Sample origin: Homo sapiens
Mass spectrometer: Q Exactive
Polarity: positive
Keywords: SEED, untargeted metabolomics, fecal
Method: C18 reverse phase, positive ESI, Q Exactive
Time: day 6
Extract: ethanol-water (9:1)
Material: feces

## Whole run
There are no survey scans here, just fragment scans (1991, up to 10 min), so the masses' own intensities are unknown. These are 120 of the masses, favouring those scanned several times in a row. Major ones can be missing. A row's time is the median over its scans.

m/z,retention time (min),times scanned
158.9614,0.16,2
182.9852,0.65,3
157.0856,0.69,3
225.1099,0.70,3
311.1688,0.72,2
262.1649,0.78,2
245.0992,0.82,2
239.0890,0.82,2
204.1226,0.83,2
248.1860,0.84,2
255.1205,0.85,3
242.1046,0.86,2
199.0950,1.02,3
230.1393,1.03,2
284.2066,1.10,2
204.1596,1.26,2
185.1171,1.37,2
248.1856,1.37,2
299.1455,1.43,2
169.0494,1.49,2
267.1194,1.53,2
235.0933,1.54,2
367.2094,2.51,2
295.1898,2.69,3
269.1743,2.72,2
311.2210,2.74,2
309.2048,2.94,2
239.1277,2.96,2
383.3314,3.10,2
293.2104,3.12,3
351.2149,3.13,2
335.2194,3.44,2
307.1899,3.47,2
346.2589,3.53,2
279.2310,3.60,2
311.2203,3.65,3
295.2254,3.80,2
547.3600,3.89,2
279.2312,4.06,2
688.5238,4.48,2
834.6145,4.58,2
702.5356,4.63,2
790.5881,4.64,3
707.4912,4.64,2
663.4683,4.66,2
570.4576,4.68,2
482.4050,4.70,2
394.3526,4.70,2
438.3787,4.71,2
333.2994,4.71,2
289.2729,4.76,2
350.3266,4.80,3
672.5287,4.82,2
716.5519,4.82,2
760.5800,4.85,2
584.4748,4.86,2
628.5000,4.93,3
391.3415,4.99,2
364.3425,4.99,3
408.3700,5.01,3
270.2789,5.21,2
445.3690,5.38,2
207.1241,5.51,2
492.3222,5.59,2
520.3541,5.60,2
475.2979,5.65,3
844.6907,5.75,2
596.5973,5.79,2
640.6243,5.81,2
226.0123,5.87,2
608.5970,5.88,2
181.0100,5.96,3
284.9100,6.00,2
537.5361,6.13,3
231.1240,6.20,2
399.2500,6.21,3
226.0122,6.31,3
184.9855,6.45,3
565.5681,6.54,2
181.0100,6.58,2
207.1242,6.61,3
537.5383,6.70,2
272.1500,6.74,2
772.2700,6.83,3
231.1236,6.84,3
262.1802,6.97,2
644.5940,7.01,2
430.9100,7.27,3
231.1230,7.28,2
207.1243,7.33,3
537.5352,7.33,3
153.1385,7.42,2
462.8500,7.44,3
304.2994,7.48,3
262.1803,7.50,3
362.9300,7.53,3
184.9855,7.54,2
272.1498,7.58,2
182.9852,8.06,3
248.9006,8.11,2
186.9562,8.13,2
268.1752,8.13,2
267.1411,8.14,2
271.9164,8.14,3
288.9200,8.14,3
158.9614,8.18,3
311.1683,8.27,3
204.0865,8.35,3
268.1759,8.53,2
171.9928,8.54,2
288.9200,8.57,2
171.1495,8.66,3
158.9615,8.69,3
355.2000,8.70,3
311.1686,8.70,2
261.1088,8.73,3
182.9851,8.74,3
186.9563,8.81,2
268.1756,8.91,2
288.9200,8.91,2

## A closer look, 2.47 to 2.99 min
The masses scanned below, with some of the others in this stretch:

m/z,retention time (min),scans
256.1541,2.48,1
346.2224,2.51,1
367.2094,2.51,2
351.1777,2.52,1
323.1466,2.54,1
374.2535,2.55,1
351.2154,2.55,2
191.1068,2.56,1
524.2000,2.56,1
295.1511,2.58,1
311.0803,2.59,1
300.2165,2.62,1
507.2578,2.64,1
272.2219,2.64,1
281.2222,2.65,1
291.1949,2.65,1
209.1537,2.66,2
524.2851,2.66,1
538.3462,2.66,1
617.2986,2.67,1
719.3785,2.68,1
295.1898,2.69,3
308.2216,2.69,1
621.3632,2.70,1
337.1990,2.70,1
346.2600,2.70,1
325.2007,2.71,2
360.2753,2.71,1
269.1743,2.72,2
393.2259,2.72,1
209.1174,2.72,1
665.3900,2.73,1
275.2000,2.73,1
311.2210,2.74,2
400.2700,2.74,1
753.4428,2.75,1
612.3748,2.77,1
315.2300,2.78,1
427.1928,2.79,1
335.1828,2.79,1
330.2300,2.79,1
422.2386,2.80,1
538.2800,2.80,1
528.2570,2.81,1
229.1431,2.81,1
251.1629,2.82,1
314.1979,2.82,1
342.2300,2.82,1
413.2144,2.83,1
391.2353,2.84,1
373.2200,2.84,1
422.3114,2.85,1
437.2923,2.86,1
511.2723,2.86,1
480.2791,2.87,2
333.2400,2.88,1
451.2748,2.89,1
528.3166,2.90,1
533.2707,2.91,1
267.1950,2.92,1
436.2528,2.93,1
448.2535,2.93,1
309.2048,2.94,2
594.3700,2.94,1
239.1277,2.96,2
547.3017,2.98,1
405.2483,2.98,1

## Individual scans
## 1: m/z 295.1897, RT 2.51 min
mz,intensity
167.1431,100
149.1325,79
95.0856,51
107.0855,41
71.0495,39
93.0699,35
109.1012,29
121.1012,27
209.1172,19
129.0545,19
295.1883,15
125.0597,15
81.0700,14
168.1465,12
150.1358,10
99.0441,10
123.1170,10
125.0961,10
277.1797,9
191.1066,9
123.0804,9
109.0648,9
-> Likely formula C17H26O4 ([M+H]+, ion C17H27O4+). Confidence 0.75.
Fragment ions:
  71.0495: C4H7O+
  81.0700: C6H9+
  93.0699: C7H9+
  95.0856: C7H11+
  99.0441: C5H7O2+
  107.0855: C8H11+
  109.0648: C7H9O+
  109.1012: C8H13+
  121.1012: C9H13+
  123.0804: C8H11O+
  123.1170: C9H15+
  125.0597: C7H9O2+
  125.0961: C8H13O+
  129.0545: C6H9O3+
  149.1325: C11H17+
  167.1431: C11H19O+
  191.1066: C12H15O2+
  209.1172: C12H17O3+ (loss of C5H10O)
  277.1797: C17H25O3+ (loss of H2O)
  295.1883: precursor

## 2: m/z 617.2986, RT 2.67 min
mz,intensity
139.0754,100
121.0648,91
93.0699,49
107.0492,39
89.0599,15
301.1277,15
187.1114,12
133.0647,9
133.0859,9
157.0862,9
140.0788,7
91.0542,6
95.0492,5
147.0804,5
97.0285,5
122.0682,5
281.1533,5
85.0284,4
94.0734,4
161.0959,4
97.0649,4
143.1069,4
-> Best ion formula, uncertain: C33H45O11+. Confidence 0.79.
Fragment ions:
  85.0284: C4H5O2+
  89.0599: C4H9O2+
  91.0542: C7H7+
  93.0699: C7H9+
  95.0492: C6H7O+
  97.0285: C5H5O2+
  107.0492: C7H7O+
  121.0648: C8H9O+
  133.0647: C9H9O+
  133.0859: C6H13O3+
  139.0754: C8H11O2+
  147.0804: C10H11O+
  157.0862: C8H13O3+
  187.1114: C13H15O+
  281.1533: C19H21O2+
  301.1277: C14H21O7+

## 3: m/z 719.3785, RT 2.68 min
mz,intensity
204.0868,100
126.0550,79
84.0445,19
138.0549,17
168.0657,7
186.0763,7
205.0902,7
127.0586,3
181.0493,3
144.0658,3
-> Best ion formula, uncertain: C34H59N2O12S+. Confidence 0.50.
Fragment ions:
  84.0445: C4H6NO+
  126.0550: C6H8NO2+
  138.0549: C7H8NO2+
  168.0657: C8H10NO3+
  186.0763: C8H12NO4+
  204.0868: C8H14NO5+

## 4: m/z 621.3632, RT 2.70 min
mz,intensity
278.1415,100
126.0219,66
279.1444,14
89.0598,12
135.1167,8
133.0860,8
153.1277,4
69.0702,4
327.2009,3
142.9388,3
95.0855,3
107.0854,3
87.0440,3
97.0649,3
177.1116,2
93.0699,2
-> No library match. No confident formula. Small ions: 135.1167 C10H15+, 89.0598 C4H9O2+.

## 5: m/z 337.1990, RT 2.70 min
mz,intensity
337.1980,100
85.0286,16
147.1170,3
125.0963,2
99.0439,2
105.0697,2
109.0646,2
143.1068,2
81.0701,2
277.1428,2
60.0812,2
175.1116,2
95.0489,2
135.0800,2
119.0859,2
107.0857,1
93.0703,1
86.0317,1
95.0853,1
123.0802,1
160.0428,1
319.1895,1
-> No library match. No confident formula. Small ions: 147.1170 C11H15+, 119.0859 C9H11+, 107.0857 C8H11+, 105.0697 C8H9+, 95.0853 C7H11+, 93.0703 C7H9+, 85.0286 C4H5O2+, 81.0701 C6H9+, 60.0812 C3H10N+. Often a marker: 85.0286 (the acylcarnitine marker); isomers are possible.

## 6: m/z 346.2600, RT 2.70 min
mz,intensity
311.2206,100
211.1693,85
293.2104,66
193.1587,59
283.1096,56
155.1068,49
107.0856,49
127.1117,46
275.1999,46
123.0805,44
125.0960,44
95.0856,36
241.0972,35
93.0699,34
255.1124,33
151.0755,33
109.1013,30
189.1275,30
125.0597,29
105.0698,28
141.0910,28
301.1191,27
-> Likely formula C18H32O5 ([M+NH4]+, ion C18H36NO5+). Confidence 0.89.
Fragment ions:
  93.0699: C7H9+
  95.0856: C7H11+
  105.0698: C8H9+
  107.0856: C8H11+
  109.1013: C8H13+
  123.0805: C8H11O+
  125.0597: C7H9O2+
  125.0960: C8H13O+
  127.1117: C8H15O+
  141.0910: C8H13O2+
  151.0755: C9H11O2+
  155.1068: C9H15O2+
  189.1275: C13H17O+
  211.1693: C13H23O2+
  275.1999: C18H27O2+
  293.2104: C18H29O3+ (loss of 2 H2O + NH3)
  311.2206: C18H31O4+ (loss of H2O + NH3)

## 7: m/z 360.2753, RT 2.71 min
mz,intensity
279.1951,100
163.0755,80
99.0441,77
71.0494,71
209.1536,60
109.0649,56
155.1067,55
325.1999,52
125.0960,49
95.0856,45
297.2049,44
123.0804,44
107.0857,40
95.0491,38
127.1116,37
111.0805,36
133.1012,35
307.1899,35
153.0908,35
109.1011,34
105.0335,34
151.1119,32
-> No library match. Candidate ion formulas, none certain: C19H38NO5+ 0.34. Small ions: 133.1012 C10H13+, 109.1011 C8H13+, 107.0857 C8H11+, 95.0856 C7H11+, 71.0494 C4H7O+.

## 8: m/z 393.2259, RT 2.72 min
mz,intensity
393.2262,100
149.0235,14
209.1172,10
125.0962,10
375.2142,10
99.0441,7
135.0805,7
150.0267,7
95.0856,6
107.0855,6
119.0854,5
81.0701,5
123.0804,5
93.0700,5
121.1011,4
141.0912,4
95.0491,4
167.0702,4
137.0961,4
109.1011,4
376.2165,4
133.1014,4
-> Likely formula C22H32O6 ([M+H]+, ion C22H33O6+). This scan alone may not settle the call. Confidence 0.77.
Fragment ions:
  81.0701: C6H9+
  93.0700: C7H9+
  95.0491: C6H7O+
  95.0856: C7H11+
  99.0441: C5H7O2+
  107.0855: C8H11+
  109.1011: C8H13+
  119.0854: C9H11+
  121.1011: C9H13+
  123.0804: C8H11O+
  125.0962: C8H13O+
  133.1014: C10H13+
  135.0805: C9H11O+
  137.0961: C9H13O+
  141.0912: C8H13O2+
  149.0235: C8H5O3+
  167.0702: C9H11O3+
  209.1172: C12H17O3+
  393.2262: precursor

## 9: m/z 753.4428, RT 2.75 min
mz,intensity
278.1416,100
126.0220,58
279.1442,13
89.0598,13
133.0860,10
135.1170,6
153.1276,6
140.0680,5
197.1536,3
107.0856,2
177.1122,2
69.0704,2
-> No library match. No confident formula. Small ions: 135.1170 C10H15+, 89.0598 C4H9O2+.

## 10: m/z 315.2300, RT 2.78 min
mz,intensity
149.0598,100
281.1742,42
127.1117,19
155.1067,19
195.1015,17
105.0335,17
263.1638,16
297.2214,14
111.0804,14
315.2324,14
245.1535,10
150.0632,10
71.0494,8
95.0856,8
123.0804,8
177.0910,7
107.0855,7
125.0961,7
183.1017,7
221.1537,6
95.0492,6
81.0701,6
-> Best ion formula, uncertain: C21H31O2+. This scan alone may not settle the call. Confidence 0.87.
Fragment ions:
  71.0494: C4H7O+
  81.0701: C6H9+
  95.0492: C6H7O+
  95.0856: C7H11+
  105.0335: C7H5O+
  107.0855: C8H11+
  111.0804: C7H11O+
  123.0804: C8H11O+
  125.0961: C8H13O+
  127.1117: C8H15O+
  149.0598: C9H9O2+
  155.1067: C9H15O2+
  177.0910: C11H13O2+
  221.1537: C14H21O2+ (loss of C7H10)
  245.1535: C16H21O2+ (loss of C5H10)
  297.2214: C21H29O+ (loss of H2O)
  315.2324: precursor
Ranked candidates for C21H30O2 [M+H]+:
  7-Dehydropregnenolone, CC(=O)C1CCC2C3=CC=C4CC(O)CCC4(C)C3CCC12C 22%
  other 78%

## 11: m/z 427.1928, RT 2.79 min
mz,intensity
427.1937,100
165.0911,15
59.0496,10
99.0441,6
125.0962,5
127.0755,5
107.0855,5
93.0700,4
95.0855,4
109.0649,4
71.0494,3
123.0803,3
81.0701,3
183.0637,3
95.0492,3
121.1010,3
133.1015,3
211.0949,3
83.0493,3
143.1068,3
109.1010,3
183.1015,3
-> Likely formula C19H32O9 ([M+Na]+, ion C19H32NaO9+). This scan alone may not settle the call. Confidence 0.79.
Fragment ions:
  59.0496: C3H7O+
  71.0494: C4H7O+
  81.0701: C6H9+
  83.0493: C5H7O+
  93.0700: C7H9+
  95.0492: C6H7O+
  95.0855: C7H11+
  99.0441: C5H7O2+
  107.0855: C8H11+
  109.0649: C7H9O+
  109.1010: C8H13+
  121.1010: C9H13+
  123.0803: C8H11O+
  125.0962: C8H13O+
  127.0755: C7H11O2+
  133.1015: C10H13+
  143.1068: C8H15O2+
  165.0911: C10H13O2+
  183.0637: C7H12NaO4+
  183.1015: C10H15O3+
  211.0949: C9H16NaO4+
  427.1937: precursor

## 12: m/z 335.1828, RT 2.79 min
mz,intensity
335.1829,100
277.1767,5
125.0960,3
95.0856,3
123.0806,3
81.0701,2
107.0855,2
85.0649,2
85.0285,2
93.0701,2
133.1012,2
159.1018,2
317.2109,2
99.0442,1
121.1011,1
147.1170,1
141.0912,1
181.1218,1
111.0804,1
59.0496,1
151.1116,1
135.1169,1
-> Best ion formula, uncertain: C17H28NaO5+. Confidence 0.68.
Fragment ions:
  59.0496: C3H7O+
  81.0701: C6H9+
  85.0285: C4H5O2+
  85.0649: C5H9O+
  93.0701: C7H9+
  95.0856: C7H11+
  99.0442: C5H7O2+
  107.0855: C8H11+
  111.0804: C7H11O+
  121.1011: C9H13+
  123.0806: C8H11O+
  125.0960: C8H13O+
  133.1012: C10H13+
  135.1169: C10H15+
  141.0912: C8H13O2+
  147.1170: C11H15+
  151.1116: C10H15O+
  159.1018: C8H15O3+
  181.1218: C11H17O2+
  277.1767: C15H26NaO3+ (loss of C2H2O2)
  335.1829: precursor
Ranked candidates for C17H28O5 [M+Na]+:
  Arteether, CCOC1OC2OC3(C)CCC4C(C)CCC(C1C)C24OO3 12%
  other 88%

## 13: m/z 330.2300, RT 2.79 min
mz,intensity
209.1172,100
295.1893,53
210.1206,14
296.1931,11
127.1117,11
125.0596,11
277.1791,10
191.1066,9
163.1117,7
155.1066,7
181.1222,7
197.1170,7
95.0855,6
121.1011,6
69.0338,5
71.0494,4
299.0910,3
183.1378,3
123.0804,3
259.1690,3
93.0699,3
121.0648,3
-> Likely formula C17H28O5 ([M+NH4]+, ion C17H32NO5+). Much of the strong signal is not assigned to this ion.

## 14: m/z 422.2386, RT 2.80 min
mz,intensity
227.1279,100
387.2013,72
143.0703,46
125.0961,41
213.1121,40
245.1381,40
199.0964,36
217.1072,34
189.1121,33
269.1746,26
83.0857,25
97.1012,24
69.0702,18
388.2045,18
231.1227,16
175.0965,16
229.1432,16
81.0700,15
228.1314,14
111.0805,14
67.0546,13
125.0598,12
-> Comes out with scan 11, and the two masses fit one molecule, C19H32O9, as [M+Na]+ there and [M+NH4]+ here. That would make the ion C19H36NO9+.
Fragment ions:
  67.0546: C5H7+
  69.0702: C5H9+
  81.0700: C6H9+
  83.0857: C6H11+
  97.1012: C7H13+
  111.0805: C7H11O+
  125.0598: C7H9O2+
  125.0961: C8H13O+
  143.0703: C7H11O3+
  175.0965: C8H15O4+
  189.1121: C9H17O4+
  199.0964: C10H15O4+
  213.1121: C11H17O4+
  217.1072: C10H17O5+
  227.1279: C12H19O4+
  229.1432: C12H21O4+
  231.1227: C11H19O5+
  245.1381: C12H21O5+
  269.1746: C15H25O4+
  387.2013: C19H31O8+ (loss of H2O + NH3)

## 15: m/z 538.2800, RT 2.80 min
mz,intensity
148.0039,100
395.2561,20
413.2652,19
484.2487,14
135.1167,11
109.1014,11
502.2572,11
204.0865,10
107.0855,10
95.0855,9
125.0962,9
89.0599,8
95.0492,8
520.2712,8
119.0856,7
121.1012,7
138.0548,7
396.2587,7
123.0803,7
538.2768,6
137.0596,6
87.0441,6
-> Best ion formula, uncertain: C26H45NNaO7S+. Confidence 0.89. Class: Steroids and steroid derivatives.
Fragment ions:
  87.0441: C4H7O2+
  95.0492: C6H7O+
  95.0855: C7H11+
  107.0855: C8H11+
  109.1014: C8H13+
  119.0856: C9H11+
  121.1012: C9H13+
  123.0803: C8H11O+
  125.0962: C8H13O+
  135.1167: C10H15+
  137.0596: C8H9O2+
  138.0548: C7H8NO2+
  204.0865: C8H14NO5+
  413.2652: C24H38NaO4+
  520.2712: C26H43NNaO6S+ (loss of H2O)
  538.2768: precursor

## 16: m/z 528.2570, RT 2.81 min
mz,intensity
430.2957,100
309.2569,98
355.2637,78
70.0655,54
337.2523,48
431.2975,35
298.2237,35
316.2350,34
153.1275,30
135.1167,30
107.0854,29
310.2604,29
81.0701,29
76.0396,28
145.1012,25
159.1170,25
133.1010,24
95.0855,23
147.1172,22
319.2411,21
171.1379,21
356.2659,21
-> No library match. No confident formula. Small ions: 159.1170 C12H15+, 147.1172 C11H15+, 145.1012 C11H13+, 135.1167 C10H15+, 133.1010 C10H13+, 107.0854 C8H11+, 95.0855 C7H11+, 81.0701 C6H9+, 76.0396 C2H6NO2+, 70.0655 C4H8N+. Often a marker: 70.0655 (proline immonium); isomers are possible.

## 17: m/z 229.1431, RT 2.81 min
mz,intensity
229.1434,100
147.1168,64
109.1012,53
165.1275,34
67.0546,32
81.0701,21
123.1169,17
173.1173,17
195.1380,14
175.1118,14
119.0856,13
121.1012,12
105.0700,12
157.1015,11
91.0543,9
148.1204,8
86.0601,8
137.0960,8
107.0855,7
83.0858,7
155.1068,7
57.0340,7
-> Tentatively the lipid FA 12:2;O2 (C12H20O4, [M+H]+). Confidence 0.68.
Fragment ions:
  57.0340: C3H5O+
  67.0546: C5H7+
  81.0701: C6H9+
  83.0858: C6H11+
  91.0543: C7H7+
  105.0700: C8H9+
  107.0855: C8H11+
  109.1012: C8H13+
  119.0856: C9H11+
  121.1012: C9H13+
  123.1169: C9H15+
  137.0960: C9H13O+ (loss of C3H8O3)
  147.1168: C11H15+
  155.1068: C9H15O2+ (loss of C3H6O2)
  157.1015: C12H13+
  165.1275: C11H17O+ (loss of CH2O2 + H2O)
  173.1173: C9H17O3+ (loss of C3H4O)
  175.1118: C12H15O+ (loss of 3 H2O)
  229.1434: precursor

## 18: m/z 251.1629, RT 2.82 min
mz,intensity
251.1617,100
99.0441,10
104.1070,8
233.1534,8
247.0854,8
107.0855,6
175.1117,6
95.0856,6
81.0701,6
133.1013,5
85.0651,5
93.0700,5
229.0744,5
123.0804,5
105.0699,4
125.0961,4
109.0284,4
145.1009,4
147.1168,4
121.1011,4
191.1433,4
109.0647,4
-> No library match. No confident formula. Precursor loses H2O to 233.1534. Small ions: 147.1168 C11H15+, 145.1009 C11H13+, 133.1013 C10H13+, 121.1011 C9H13+, 107.0855 C8H11+, 105.0699 C8H9+, 104.1070 C5H14NO+, 95.0856 C7H11+, 93.0700 C7H9+, 85.0651 C5H9O+, 81.0701 C6H9+. Often a marker: 104.1070 (choline); isomers are possible.

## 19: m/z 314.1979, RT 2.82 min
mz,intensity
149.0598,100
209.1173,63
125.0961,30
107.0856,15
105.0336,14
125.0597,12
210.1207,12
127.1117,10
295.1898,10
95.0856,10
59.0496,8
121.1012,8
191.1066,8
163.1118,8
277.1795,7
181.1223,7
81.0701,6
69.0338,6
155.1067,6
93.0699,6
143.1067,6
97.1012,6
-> Best ion formula, uncertain: C16H28NO5+. This ion alone may not settle the call. Confidence 0.85.
Fragment ions:
  59.0496: C3H7O+
  69.0338: C4H5O+
  81.0701: C6H9+
  93.0699: C7H9+
  95.0856: C7H11+
  97.1012: C7H13+
  105.0336: C7H5O+
  107.0856: C8H11+
  121.1012: C9H13+
  125.0597: C7H9O2+
  125.0961: C8H13O+
  127.1117: C8H15O+
  143.1067: C8H15O2+
  149.0598: C9H9O2+
  155.1067: C9H15O2+
  163.1118: C11H15O+
  181.1223: C11H17O2+
  209.1173: C12H17O3+

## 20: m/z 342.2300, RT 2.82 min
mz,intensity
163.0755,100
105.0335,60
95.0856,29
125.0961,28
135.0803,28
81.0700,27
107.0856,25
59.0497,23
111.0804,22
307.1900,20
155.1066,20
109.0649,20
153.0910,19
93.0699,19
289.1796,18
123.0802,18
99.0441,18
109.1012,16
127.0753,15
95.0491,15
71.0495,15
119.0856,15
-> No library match. No confident formula. Small ions: 119.0856 C9H11+, 109.1012 C8H13+, 107.0856 C8H11+, 95.0856 C7H11+, 93.0699 C7H9+, 81.0700 C6H9+, 71.0495 C4H7O+, 59.0497 C3H7O+.

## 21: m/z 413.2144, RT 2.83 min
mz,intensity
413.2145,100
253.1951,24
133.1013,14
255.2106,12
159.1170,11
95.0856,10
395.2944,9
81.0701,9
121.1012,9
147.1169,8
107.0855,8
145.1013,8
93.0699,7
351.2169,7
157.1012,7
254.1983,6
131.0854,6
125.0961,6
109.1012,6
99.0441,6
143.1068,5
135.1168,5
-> Likely formula C19H34O8 ([M+Na]+, ion C19H34NaO8+). This scan alone may not settle the call. Confidence 0.77.
Fragment ions:
  81.0701: C6H9+
  93.0699: C7H9+
  95.0856: C7H11+
  99.0441: C5H7O2+
  107.0855: C8H11+
  109.1012: C8H13+
  121.1012: C9H13+
  125.0961: C8H13O+
  131.0854: C10H11+
  133.1013: C10H13+
  135.1168: C10H15+
  143.1068: C8H15O2+
  145.1013: C11H13+
  147.1169: C11H15+
  157.1012: C12H13+
  159.1170: C12H15+
  413.2145: precursor

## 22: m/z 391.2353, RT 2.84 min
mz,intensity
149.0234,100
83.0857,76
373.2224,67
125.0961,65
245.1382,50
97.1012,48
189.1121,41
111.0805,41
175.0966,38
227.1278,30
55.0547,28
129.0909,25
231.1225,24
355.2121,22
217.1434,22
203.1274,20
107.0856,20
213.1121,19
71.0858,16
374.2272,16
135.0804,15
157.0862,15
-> Appears at about the same time as scan 21, and the two masses fit one molecule, C19H34O8, as [M+Na]+ there and [M+H]+ here. That would make the ion C19H35O8+.
Fragment ions:
  55.0547: C4H7+
  71.0858: C5H11+
  83.0857: C6H11+
  97.1012: C7H13+
  107.0856: C8H11+
  111.0805: C7H11O+
  125.0961: C8H13O+
  129.0909: C7H13O2+
  135.0804: C9H11O+
  149.0234: C8H5O3+
  157.0862: C8H13O3+
  175.0966: C8H15O4+
  189.1121: C9H17O4+
  203.1274: C10H19O4+
  213.1121: C11H17O4+
  217.1434: C11H21O4+
  227.1278: C12H19O4+
  231.1225: C11H19O5+
  245.1382: C12H21O5+
  355.2121: C19H31O6+ (loss of 2 H2O)
  373.2224: C19H33O7+ (loss of H2O)

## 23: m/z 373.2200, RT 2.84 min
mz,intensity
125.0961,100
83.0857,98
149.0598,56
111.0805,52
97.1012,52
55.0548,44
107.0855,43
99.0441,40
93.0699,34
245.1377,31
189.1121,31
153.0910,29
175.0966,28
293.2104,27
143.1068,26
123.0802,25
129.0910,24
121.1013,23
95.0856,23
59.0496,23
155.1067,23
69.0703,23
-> Best ion formula, uncertain: C19H33O7+. Confidence 0.88.
Fragment ions:
  55.0548: C4H7+
  59.0496: C3H7O+
  69.0703: C5H9+
  83.0857: C6H11+
  93.0699: C7H9+
  95.0856: C7H11+
  97.1012: C7H13+
  99.0441: C5H7O2+
  107.0855: C8H11+
  111.0805: C7H11O+
  121.1013: C9H13+
  123.0802: C8H11O+
  125.0961: C8H13O+
  129.0910: C7H13O2+
  143.1068: C8H15O2+
  149.0598: C9H9O2+
  153.0910: C9H13O2+
  155.1067: C9H15O2+
  175.0966: C8H15O4+
  189.1121: C9H17O4+
  245.1377: C12H21O5+
  293.2104: C18H29O3+ (loss of CH4O4)

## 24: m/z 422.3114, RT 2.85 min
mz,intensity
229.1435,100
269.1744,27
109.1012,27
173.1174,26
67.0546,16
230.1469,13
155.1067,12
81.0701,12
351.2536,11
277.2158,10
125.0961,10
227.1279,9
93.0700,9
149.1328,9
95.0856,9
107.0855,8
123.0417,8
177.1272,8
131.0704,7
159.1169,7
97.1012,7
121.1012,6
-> Likely the lipid MG 18:1;O3 (C21H40O7, [M+NH4]+). Confidence 0.73.
Fragment ions:
  67.0546: C5H7+
  81.0701: C6H9+
  93.0700: C7H9+
  95.0856: C7H11+
  97.1012: C7H13+
  107.0855: C8H11+
  109.1012: C8H13+
  121.1012: C9H13+
  125.0961: C8H13O+
  131.0704: C6H11O3+
  149.1328: C11H17+
  155.1067: C9H15O2+
  159.1169: C12H15+
  173.1174: C9H17O3+
  177.1272: C12H17O+
  227.1279: C12H19O4+
  229.1435: C12H21O4+
  277.2158: C18H29O2+
  351.2536: C21H35O4+

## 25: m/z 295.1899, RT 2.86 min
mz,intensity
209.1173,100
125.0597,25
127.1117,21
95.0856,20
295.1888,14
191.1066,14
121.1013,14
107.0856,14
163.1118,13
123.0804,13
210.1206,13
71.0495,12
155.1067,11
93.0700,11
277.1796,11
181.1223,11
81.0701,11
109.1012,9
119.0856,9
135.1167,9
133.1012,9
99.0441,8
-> Likely formula C17H26O4 ([M+H]+, ion C17H27O4+). Confidence 0.88.
Fragment ions:
  71.0495: C4H7O+
  81.0701: C6H9+
  93.0700: C7H9+
  95.0856: C7H11+
  99.0441: C5H7O2+
  107.0856: C8H11+
  109.1012: C8H13+
  119.0856: C9H11+
  121.1013: C9H13+
  123.0804: C8H11O+
  125.0597: C7H9O2+
  127.1117: C8H15O+
  133.1012: C10H13+
  135.1167: C10H15+
  155.1067: C9H15O2+
  163.1118: C11H15O+
  181.1223: C11H17O2+
  191.1066: C12H15O2+
  209.1173: C12H17O3+ (loss of C5H10O)
  277.1796: C17H25O3+ (loss of H2O)
  295.1888: precursor

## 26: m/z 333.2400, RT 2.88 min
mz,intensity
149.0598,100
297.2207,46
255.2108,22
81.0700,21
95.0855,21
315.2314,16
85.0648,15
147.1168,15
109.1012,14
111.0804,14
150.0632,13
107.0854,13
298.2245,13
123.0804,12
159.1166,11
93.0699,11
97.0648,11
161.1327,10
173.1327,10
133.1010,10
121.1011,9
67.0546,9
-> Likely formula C21H32O3 ([M+H]+, ion C21H33O3+). Confidence 0.75.
Fragment ions:
  67.0546: C5H7+
  81.0700: C6H9+
  85.0648: C5H9O+
  93.0699: C7H9+
  95.0855: C7H11+
  97.0648: C6H9O+
  107.0854: C8H11+
  109.1012: C8H13+
  111.0804: C7H11O+
  121.1011: C9H13+
  123.0804: C8H11O+
  133.1010: C10H13+
  147.1168: C11H15+
  149.0598: C9H9O2+
  159.1166: C12H15+
  161.1327: C12H17+
  173.1327: C13H17+
  255.2108: C19H27+ (loss of C2H6O3)
  297.2207: C21H29O+ (loss of 2 H2O)
  315.2314: C21H31O2+ (loss of H2O)
Ranked candidates for C21H32O3 [M+H]+:
  17-Hydroxypregnane-3,20-dione, CC(=O)C1(O)CCC2C3CCC4CC(=O)CCC4(C)C3CCC21C 6%
  Alfaxalone, CC(=O)C1CCC2C3CCC4CC(O)CCC4(C)C3C(=O)CC12C 4%
  other 90%

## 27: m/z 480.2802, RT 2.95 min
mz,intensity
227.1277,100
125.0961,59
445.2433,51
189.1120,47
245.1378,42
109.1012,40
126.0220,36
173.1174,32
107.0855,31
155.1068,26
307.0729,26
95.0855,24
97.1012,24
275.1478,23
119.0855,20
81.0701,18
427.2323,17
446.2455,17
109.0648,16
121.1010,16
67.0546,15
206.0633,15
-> Best ion formula, uncertain: C22H42NO10+.
Fragment ions:
  67.0546: C5H7+
  81.0701: C6H9+
  95.0855: C7H11+
  97.1012: C7H13+
  107.0855: C8H11+
  109.0648: C7H9O+
  109.1012: C8H13+
  119.0855: C9H11+
  121.1010: C9H13+
  125.0961: C8H13O+
  155.1068: C9H15O2+
  173.1174: C9H17O3+
  189.1120: C9H17O4+
  227.1277: C12H19O4+
  245.1378: C12H21O5+
  275.1478: C13H23O6+
  427.2323: C22H35O8+ (loss of 2 H2O + NH3)
  445.2433: C22H37O9+ (loss of H2O + NH3)

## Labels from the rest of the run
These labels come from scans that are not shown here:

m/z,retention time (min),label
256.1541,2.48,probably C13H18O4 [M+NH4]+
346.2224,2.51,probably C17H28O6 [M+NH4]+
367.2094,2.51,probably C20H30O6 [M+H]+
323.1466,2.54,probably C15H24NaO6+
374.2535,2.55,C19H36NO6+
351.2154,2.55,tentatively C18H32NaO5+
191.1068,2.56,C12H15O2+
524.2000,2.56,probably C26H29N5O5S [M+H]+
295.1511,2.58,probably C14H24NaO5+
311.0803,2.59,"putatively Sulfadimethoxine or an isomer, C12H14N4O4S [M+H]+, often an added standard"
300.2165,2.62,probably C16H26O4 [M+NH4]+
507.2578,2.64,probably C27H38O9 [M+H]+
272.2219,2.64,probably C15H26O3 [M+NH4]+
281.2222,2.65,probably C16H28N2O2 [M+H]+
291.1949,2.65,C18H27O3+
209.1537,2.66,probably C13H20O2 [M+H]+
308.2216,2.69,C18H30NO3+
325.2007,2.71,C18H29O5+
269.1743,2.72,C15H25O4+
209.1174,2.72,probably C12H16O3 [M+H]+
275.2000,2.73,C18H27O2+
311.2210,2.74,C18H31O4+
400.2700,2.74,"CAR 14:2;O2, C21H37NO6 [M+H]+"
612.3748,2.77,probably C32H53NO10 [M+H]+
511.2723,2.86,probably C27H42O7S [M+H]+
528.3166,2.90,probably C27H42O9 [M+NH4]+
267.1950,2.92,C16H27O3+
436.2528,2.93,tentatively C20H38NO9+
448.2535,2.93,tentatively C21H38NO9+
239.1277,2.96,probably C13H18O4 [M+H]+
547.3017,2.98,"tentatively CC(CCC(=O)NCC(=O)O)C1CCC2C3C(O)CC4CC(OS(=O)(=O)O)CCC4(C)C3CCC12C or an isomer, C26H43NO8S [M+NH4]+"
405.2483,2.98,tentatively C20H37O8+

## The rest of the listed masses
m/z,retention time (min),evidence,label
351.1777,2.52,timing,probably [M+Na]+ of the molecule that gives 346.2224 (C17H28O6)
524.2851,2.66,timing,probably [M+NH4]+ of the molecule that gives 507.2578 (C27H38O9)
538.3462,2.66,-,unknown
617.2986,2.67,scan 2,tentatively C33H45O11+
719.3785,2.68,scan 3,tentatively C34H59N2O12S+
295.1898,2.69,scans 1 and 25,probably C17H26O4 [M+H]+
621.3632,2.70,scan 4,unknown
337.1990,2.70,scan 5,unknown
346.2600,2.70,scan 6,probably C18H32O5 [M+NH4]+
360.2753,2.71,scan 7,unknown
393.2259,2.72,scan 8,probably C22H32O6 [M+H]+
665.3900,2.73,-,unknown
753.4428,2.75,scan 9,unknown
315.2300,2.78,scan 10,tentatively C21H31O2+
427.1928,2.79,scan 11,probably C19H32O9 [M+Na]+
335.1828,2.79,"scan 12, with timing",probably [M+Na]+ of the molecule that gives 330.2300 (C17H28O5)
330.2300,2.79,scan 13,probably C17H28O5 [M+NH4]+ (the spectrum may be mixed)
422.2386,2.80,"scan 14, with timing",probably [M+NH4]+ of the molecule that gives 427.1928 (C19H32O9)
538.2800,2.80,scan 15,tentatively C26H45NNaO7S+
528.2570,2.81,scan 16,unknown
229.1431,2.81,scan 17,"tentatively FA 12:2;O2, C12H20O4 [M+H]+"
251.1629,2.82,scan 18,unknown
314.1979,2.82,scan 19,tentatively C16H28NO5+
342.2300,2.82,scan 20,unknown
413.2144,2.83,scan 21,probably C19H34O8 [M+Na]+
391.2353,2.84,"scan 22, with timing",probably [M+H]+ of the molecule that gives 413.2144 (C19H34O8)
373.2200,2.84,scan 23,tentatively C19H33O7+
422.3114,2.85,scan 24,"likely MG 18:1;O3, C21H40O7 [M+NH4]+"
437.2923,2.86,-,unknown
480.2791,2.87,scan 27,tentatively C22H42NO10+
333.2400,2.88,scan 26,probably C21H32O3 [M+H]+
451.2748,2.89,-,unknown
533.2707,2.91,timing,probably [M+Na]+ of the molecule that gives 528.3166 (C27H42O9)
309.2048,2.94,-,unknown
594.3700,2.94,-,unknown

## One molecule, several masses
- At 2.51 min, 2 masses probably come from one molecule, C17H28O6: 346.2224 [M+NH4]+ and 351.1777 [M+Na]+.
- At 2.64 min, 2 masses probably come from one molecule, C27H38O9: 507.2578 [M+H]+ and 524.2851 [M+NH4]+.
- At 2.79 min, 2 masses probably come from one molecule, C19H32O9: 427.1928 [M+Na]+ and 422.2386 [M+NH4]+.
- At 2.79 min, 2 masses probably come from one molecule, C17H28O5: 330.2300 [M+NH4]+ and 335.1828 [M+Na]+.
- At 2.83 min, 2 masses probably come from one molecule, C19H34O8: 413.2144 [M+Na]+ and 391.2353 [M+H]+.
- At 2.90 min, 2 masses probably come from one molecule, C27H42O9: 528.3166 [M+NH4]+ and 533.2707 [M+Na]+.